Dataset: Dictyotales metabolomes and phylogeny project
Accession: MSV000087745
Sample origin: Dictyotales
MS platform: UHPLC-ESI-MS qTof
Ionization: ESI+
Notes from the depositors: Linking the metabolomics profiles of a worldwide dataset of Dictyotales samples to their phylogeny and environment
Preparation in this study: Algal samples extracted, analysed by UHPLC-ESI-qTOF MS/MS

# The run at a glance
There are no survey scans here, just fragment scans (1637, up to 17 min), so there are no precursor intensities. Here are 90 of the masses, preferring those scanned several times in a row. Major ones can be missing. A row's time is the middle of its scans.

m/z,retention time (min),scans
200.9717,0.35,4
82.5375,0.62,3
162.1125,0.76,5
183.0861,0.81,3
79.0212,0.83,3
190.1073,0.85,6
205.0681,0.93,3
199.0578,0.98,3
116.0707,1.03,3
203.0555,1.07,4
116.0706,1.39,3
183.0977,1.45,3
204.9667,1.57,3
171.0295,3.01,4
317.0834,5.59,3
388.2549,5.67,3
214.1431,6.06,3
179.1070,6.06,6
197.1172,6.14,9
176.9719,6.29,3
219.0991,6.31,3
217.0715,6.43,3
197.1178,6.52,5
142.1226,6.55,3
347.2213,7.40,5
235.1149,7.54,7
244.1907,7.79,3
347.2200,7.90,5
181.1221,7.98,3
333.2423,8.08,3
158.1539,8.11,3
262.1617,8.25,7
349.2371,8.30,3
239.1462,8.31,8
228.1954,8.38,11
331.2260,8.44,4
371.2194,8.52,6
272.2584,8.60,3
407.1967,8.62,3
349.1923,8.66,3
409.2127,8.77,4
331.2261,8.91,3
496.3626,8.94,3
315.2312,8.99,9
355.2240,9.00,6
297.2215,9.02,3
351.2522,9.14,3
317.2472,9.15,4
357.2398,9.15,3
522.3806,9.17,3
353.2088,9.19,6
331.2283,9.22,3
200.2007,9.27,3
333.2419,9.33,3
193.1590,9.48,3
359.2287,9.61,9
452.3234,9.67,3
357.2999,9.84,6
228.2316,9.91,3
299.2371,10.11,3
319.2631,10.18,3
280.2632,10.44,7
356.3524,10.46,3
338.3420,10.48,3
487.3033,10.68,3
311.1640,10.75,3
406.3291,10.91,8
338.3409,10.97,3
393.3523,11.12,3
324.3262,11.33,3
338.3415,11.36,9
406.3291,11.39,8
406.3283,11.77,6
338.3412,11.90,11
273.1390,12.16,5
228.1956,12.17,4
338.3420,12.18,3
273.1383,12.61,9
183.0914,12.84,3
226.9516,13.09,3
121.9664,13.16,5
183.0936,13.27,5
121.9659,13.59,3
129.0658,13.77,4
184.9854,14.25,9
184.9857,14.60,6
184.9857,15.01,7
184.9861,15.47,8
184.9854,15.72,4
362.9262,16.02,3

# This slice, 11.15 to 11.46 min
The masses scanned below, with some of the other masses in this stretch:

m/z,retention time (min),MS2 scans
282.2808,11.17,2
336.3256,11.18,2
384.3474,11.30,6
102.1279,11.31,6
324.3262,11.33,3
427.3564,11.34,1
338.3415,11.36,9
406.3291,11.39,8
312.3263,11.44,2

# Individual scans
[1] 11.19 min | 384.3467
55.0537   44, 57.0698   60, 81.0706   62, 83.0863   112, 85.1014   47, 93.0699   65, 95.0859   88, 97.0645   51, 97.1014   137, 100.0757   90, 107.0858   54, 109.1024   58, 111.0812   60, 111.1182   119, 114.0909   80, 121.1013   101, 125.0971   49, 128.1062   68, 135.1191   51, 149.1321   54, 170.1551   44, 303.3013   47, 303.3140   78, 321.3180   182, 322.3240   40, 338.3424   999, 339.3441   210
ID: Ion C23H46NO3+, likely [M+H]+ of C23H45NO3; structure open. Estimated probability 0.98.
Peak assignments:
- 55.0537: C4H7+
- 57.0698: C4H9+
- 81.0706: C6H9+
- 83.0863: C6H11+
- 85.1014: C6H13+
- 93.0699: C7H9+
- 95.0859: C7H11+
- 97.0645: C6H9O+
- 97.1014: C7H13+
- 100.0757: C5H10NO+
- 107.0858: C8H11+
- 111.0812: C7H11O+
- 114.0909: C6H12NO+
- 121.1013: C9H13+
- 128.1062: C7H14NO+
- 149.1321: C11H17+
- 338.3424: C22H44NO+ (loss of CH2O2)

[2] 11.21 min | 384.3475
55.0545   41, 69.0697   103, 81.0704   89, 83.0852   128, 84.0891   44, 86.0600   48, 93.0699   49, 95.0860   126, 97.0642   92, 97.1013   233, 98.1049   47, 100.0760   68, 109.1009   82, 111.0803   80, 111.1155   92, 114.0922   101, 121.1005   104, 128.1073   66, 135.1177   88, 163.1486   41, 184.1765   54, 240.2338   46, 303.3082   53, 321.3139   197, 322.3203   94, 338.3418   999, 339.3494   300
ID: Ion C23H46NO3+, likely [M+H]+ of C23H45NO3; structure open. Estimated probability 0.94.
Candidates for C23H45NO3 [M+H]+, with the chance of each:
- 23-amino-23-oxotricosanoic acid, NC(=O)CCCCCCCCCCCCCCCCCCCCCC(=O)O 9%
- 2-amino-8-oxotricosanoic acid, CCCCCCCCCCCCCCCC(=O)CCCCCC(N)C(=O)O 5%
- something else 86%
Peak assignments:
- 55.0545: C4H7+
- 69.0697: C5H9+
- 81.0704: C6H9+
- 83.0852: C6H11+
- 86.0600: C4H8NO+
- 93.0699: C7H9+
- 95.0860: C7H11+
- 97.0642: C6H9O+
- 97.1013: C7H13+
- 100.0760: C5H10NO+
- 109.1009: C8H13+
- 111.0803: C7H11O+
- 114.0922: C6H12NO+
- 121.1005: C9H13+
- 128.1073: C7H14NO+
- 135.1177: C10H15+
- 163.1486: C12H19+
- 321.3139: C22H41O+ (loss of CH5NO2)
- 338.3418: C22H44NO+ (loss of CH2O2)

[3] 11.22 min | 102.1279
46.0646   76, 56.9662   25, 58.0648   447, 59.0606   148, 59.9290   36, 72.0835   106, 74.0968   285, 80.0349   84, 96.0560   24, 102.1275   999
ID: Tentatively Triethylamine, CCN(CC)CC (C6H15N, [M+H]+). This scan alone may not settle the call. Estimated probability 0.60.
Candidates for C6H15N [M+H]+, with the chance of each:
- Triethylamine, CCN(CC)CC 60%
- something else 40%
Peak assignments:
- 46.0646: C2H8N+ (loss of C4H8)
- 58.0648: C3H8N+ (loss of C3H8)
- 74.0968: C4H12N+ (loss of C2H4)
- 102.1275: C6H16N+ precursor

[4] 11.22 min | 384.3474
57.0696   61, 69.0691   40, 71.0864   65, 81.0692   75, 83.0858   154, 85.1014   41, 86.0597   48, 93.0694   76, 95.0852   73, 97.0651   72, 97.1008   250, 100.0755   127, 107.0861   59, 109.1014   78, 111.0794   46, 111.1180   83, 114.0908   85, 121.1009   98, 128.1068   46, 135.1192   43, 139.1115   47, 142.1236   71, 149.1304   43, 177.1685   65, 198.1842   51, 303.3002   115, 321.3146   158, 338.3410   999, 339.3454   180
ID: Ion C23H46NO3+, likely [M+H]+ of C23H45NO3; structure open. Estimated probability 0.98.
Peak assignments:
- 57.0696: C4H9+
- 69.0691: C5H9+
- 71.0864: C5H11+
- 81.0692: C6H9+
- 83.0858: C6H11+
- 85.1014: C6H13+
- 86.0597: C4H8NO+
- 93.0694: C7H9+
- 95.0852: C7H11+
- 97.0651: C6H9O+
- 97.1008: C7H13+
- 100.0755: C5H10NO+
- 107.0861: C8H11+
- 109.1014: C8H13+
- 114.0908: C6H12NO+
- 121.1009: C9H13+
- 128.1068: C7H14NO+
- 139.1115: C9H15O+
- 142.1236: C8H16NO+
- 198.1842: C12H24NO+
- 321.3146: C22H41O+ (loss of CH5NO2)
- 338.3410: C22H44NO+ (loss of CH2O2)

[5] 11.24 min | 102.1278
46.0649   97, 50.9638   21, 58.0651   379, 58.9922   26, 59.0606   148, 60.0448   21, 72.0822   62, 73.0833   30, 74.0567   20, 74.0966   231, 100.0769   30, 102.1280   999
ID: Tentatively Triethylamine, CCN(CC)CC (C6H15N, [M+H]+). This scan alone may not settle the call. Estimated probability 0.60.
Candidates for C6H15N [M+H]+, with the chance of each:
- Triethylamine, CCN(CC)CC 60%
- something else 40%
Peak assignments:
- 46.0649: C2H8N+ (loss of C4H8)
- 58.0651: C3H8N+ (loss of C3H8)
- 74.0966: C4H12N+ (loss of C2H4)
- 102.1280: C6H16N+ precursor

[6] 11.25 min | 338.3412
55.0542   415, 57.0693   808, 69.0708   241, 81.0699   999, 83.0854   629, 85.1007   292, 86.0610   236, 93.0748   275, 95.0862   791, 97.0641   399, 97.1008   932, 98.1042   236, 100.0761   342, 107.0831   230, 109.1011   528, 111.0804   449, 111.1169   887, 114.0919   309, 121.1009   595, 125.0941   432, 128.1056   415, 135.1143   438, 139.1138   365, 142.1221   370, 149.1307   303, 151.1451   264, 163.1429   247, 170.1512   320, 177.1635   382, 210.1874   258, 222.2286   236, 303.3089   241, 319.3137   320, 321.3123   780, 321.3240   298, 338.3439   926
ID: Probably FA 22:1 amide, C22H43NO, as [M+H]+. Estimated probability 0.82.
Peak assignments:
- 55.0542: C4H7+
- 57.0693: C4H9+
- 69.0708: C5H9+
- 81.0699: C6H9+
- 83.0854: C6H11+
- 85.1007: C6H13+
- 86.0610: C4H8NO+
- 95.0862: C7H11+
- 97.0641: C6H9O+
- 97.1008: C7H13+
- 100.0761: C5H10NO+
- 109.1011: C8H13+
- 111.0804: C7H11O+
- 111.1169: C8H15+
- 114.0919: C6H12NO+
- 121.1009: C9H13+
- 142.1221: C8H16NO+
- 177.1635: C13H21+
- 338.3439: C22H44NO+ precursor

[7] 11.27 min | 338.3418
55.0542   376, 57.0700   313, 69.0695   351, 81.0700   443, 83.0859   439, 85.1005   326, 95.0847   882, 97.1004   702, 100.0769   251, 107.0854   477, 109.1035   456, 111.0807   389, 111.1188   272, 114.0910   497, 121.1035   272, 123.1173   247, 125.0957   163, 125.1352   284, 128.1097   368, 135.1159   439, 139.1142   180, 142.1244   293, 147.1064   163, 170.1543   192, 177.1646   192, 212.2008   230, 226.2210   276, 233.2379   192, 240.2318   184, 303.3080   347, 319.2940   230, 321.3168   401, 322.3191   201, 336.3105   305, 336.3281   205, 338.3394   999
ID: Ion C22H44NO+, likely [M+H]+ of C22H43NO; structure open. Estimated probability 0.89. Class: Fatty Acyls.
Peak assignments:
- 55.0542: C4H7+
- 57.0700: C4H9+
- 69.0695: C5H9+
- 81.0700: C6H9+
- 83.0859: C6H11+
- 85.1005: C6H13+
- 95.0847: C7H11+
- 97.1004: C7H13+
- 107.0854: C8H11+
- 111.0807: C7H11O+
- 114.0910: C6H12NO+
- 123.1173: C9H15+
- 125.0957: C8H13O+
- 135.1159: C10H15+
- 170.1543: C10H20NO+
- 177.1646: C13H21+
- 212.2008: C13H26NO+
- 240.2318: C15H30NO+ (loss of C7H14)
- 321.3168: C22H41O+ (loss of NH3)
- 338.3394: C22H44NO+ precursor

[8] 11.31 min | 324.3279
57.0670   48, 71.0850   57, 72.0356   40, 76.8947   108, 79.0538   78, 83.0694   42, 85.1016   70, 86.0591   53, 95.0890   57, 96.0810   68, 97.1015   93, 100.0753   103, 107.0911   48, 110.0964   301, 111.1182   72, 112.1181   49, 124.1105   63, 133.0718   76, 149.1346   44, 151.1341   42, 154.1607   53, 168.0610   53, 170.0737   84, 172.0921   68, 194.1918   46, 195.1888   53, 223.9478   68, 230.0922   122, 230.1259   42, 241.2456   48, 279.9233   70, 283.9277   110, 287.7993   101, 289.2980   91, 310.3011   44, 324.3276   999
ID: Small ions: 110.0964 C7H12N+, 97.1015 C7H13+, 96.0810 C6H10N+, 86.0591 C4H8NO+, 85.1016 C6H13+, 79.0538 C6H7+, 71.0850 C5H11+.

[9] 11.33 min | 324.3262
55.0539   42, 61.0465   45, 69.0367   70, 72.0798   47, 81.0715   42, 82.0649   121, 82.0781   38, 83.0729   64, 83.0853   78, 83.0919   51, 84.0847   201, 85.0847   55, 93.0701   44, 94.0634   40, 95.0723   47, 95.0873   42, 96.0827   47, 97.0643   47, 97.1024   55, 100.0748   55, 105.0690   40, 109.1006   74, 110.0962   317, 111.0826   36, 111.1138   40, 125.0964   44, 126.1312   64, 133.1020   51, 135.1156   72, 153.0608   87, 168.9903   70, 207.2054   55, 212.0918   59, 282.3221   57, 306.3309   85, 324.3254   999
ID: Ion formula probably C21H42NO+. This scan alone may not settle the call.

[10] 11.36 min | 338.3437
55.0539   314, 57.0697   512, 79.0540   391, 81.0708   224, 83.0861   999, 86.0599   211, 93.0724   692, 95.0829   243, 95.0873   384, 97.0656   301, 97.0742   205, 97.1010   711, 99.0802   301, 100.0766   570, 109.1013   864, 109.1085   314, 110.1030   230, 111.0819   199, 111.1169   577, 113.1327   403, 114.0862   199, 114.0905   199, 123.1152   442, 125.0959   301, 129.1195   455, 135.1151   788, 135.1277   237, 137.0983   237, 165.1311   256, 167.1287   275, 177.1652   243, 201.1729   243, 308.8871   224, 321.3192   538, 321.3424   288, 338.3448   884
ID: Small ions: 113.1327 C8H17+, 111.1169 C8H15+, 109.1013 C8H13+, 100.0766 C5H10NO+, 97.1010 C7H13+, 97.0656 C6H9O+, 86.0599 C4H8NO+, 83.0861 C6H11+, 79.0540 C6H7+, 57.0697 C4H9+, 55.0539 C4H7+.

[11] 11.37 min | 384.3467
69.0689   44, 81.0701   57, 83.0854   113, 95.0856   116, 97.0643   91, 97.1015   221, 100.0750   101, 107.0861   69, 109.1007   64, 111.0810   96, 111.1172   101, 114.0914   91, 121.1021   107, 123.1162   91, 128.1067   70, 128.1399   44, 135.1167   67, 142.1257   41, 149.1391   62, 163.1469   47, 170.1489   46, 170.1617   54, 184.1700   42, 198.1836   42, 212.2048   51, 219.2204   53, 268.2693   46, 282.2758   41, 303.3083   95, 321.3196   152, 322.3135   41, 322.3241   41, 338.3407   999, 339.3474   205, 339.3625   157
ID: Ion C23H46NO3+, likely [M+H]+ of C23H45NO3; structure open. Estimated probability 0.93.
Candidates for C23H45NO3 [M+H]+, with the chance of each:
- 23-amino-23-oxotricosanoic acid, NC(=O)CCCCCCCCCCCCCCCCCCCCCC(=O)O 9%
- 2-amino-8-oxotricosanoic acid, CCCCCCCCCCCCCCCC(=O)CCCCCC(N)C(=O)O 5%
- something else 86%
Peak assignments:
- 69.0689: C5H9+
- 81.0701: C6H9+
- 83.0854: C6H11+
- 95.0856: C7H11+
- 97.0643: C6H9O+
- 97.1015: C7H13+
- 100.0750: C5H10NO+
- 107.0861: C8H11+
- 109.1007: C8H13+
- 111.0810: C7H11O+
- 111.1172: C8H15+
- 114.0914: C6H12NO+
- 121.1021: C9H13+
- 123.1162: C9H15+
- 128.1067: C7H14NO+
- 135.1167: C10H15+
- 184.1700: C11H22NO+
- 338.3407: C22H44NO+ (loss of CH2O2)

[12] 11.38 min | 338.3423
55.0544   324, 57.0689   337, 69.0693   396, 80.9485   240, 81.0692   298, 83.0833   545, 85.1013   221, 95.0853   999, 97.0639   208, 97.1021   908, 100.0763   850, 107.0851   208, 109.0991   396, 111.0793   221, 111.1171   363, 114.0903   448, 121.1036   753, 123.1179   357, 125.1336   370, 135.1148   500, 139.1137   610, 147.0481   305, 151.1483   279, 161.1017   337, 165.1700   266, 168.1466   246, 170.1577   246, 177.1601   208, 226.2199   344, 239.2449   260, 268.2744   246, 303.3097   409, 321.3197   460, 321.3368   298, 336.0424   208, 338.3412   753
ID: Ion formula probably C22H44NO+. This scan alone may not settle the call.

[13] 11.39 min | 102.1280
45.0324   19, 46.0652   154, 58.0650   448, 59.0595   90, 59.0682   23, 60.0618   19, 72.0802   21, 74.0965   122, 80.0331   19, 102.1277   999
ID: Likely Triethylamine, CCN(CC)CC (C6H15N, [M+H]+). Estimated probability 0.81.
Candidates for C6H15N [M+H]+, with the chance of each:
- Triethylamine, CCN(CC)CC 81%
- something else 19%
Peak assignments:
- 46.0652: C2H8N+ (loss of C4H8)
- 58.0650: C3H8N+ (loss of C3H8)
- 72.0802: C4H10N+ (loss of C2H6)
- 74.0965: C4H12N+ (loss of C2H4)
- 102.1277: C6H16N+ precursor

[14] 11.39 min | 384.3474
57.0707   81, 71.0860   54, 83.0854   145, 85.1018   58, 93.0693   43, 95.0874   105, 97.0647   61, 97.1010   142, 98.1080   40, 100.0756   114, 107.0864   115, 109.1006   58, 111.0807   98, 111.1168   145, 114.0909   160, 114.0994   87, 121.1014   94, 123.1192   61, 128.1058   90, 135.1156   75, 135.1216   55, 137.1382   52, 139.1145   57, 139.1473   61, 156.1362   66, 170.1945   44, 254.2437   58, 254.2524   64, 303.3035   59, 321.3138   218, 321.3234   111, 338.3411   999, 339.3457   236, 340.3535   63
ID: Ion C23H46NO3+, likely [M+H]+ of C23H45NO3; structure open. Estimated probability 0.80.
Peak assignments:
- 57.0707: C4H9+
- 71.0860: C5H11+
- 83.0854: C6H11+
- 85.1018: C6H13+
- 93.0693: C7H9+
- 97.0647: C6H9O+
- 97.1010: C7H13+
- 100.0756: C5H10NO+
- 107.0864: C8H11+
- 109.1006: C8H13+
- 111.0807: C7H11O+
- 111.1168: C8H15+
- 114.0909: C6H12NO+
- 121.1014: C9H13+
- 139.1473: C10H19+
- 303.3035: C22H39+
- 321.3138: C22H41O+ (loss of CH5NO2)
- 338.3411: C22H44NO+ (loss of CH2O2)

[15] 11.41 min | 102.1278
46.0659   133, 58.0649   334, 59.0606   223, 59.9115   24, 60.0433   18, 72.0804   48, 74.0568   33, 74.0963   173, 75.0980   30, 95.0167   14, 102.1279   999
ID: Ion formula probably C6H16N+. The call may need more than this one scan. Estimated probability 0.72.
Candidates for C6H15N [M+H]+, with the chance of each:
- Triethylamine, CCN(CC)CC 52%
- something else 48%
Peak assignments:
- 46.0659: C2H8N+ (loss of C4H8)
- 58.0649: C3H8N+ (loss of C3H8)
- 72.0804: C4H10N+ (loss of C2H6)
- 74.0963: C4H12N+ (loss of C2H4)
- 102.1279: C6H16N+ precursor

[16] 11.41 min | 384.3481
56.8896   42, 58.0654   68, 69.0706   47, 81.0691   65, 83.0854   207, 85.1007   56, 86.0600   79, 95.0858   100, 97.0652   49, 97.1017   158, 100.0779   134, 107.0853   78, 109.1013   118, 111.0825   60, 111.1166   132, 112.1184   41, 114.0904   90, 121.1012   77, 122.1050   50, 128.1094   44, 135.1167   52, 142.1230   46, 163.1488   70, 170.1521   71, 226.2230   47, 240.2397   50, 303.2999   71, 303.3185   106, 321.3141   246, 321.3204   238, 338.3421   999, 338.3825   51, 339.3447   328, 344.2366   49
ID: Composition C23H46NO3+; not identified further. Estimated probability 0.90.
Peak assignments:
- 58.0654: C3H8N+
- 69.0706: C5H9+
- 81.0691: C6H9+
- 83.0854: C6H11+
- 85.1007: C6H13+
- 86.0600: C4H8NO+
- 95.0858: C7H11+
- 97.0652: C6H9O+
- 97.1017: C7H13+
- 107.0853: C8H11+
- 109.1013: C8H13+
- 111.1166: C8H15+
- 114.0904: C6H12NO+
- 121.1012: C9H13+
- 135.1167: C10H15+
- 142.1230: C8H16NO+
- 163.1488: C12H19+
- 321.3141: C22H41O+ (loss of CH5NO2)
- 338.3421: C22H44NO+ (loss of CH2O2)

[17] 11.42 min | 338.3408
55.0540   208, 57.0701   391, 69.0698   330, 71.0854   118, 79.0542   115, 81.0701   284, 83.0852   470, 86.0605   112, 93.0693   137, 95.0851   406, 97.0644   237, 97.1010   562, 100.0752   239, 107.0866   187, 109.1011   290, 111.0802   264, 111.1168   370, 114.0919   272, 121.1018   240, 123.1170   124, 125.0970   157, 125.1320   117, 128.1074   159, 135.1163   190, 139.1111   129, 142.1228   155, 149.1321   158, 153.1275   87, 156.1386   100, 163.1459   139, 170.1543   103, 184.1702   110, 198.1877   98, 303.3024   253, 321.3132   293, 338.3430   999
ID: C22H43NO, seen as [M+H]+: FA 22:1 amide. (fatty acid amide).
Peak assignments:
- 55.0540: C4H7+
- 57.0701: C4H9+
- 69.0698: C5H9+
- 71.0854: C5H11+
- 81.0701: C6H9+
- 83.0852: C6H11+
- 86.0605: C4H8NO+
- 93.0693: C7H9+
- 95.0851: C7H11+
- 97.0644: C6H9O+
- 97.1010: C7H13+
- 100.0752: C5H10NO+
- 109.1011: C8H13+
- 111.0802: C7H11O+
- 111.1168: C8H15+
- 114.0919: C6H12NO+
- 121.1018: C9H13+
- 123.1170: C9H15+
- 125.0970: C8H13O+
- 125.1320: C9H17+
- 128.1074: C7H14NO+
- 135.1163: C10H15+
- 139.1111: C9H15O+
- 142.1228: C8H16NO+
- 149.1321: C11H17+
- 156.1386: C9H18NO+
- 170.1543: C10H20NO+
- 184.1702: C11H22NO+
- 338.3430: C22H44NO+ precursor

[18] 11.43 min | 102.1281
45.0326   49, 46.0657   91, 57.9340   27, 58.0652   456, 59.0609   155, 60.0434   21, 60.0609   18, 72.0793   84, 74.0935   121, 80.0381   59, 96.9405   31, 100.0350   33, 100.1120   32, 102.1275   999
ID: Ion formula probably C6H16N+. The call may need more than this one scan. Estimated probability 0.59.
Candidates for C6H15N [M+H]+, with the chance of each:
- Triethylamine, CCN(CC)CC 21%
- hexylamine, CCCCCCN 15%
- something else 64%
Peak assignments:
- 46.0657: C2H8N+ (loss of C4H8)
- 58.0652: C3H8N+ (loss of C3H8)
- 102.1275: C6H16N+ precursor

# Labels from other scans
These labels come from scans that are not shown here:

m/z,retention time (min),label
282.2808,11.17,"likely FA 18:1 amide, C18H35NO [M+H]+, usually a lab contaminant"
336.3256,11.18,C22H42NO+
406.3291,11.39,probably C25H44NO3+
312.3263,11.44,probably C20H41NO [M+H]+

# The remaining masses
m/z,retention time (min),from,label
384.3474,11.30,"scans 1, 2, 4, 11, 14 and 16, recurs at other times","probably C23H45NO3 [M+H]+ (perhaps background, or a peak's tail)"
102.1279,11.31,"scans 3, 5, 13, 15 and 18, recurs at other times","likely Triethylamine, C6H15N [M+H]+, usually a lab contaminant (perhaps background, or a peak's tail)"
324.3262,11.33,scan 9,tentatively C21H42NO+
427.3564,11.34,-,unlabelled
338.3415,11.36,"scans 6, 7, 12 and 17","likely FA 22:1 amide, C22H43NO [M+H]+, usually a lab contaminant"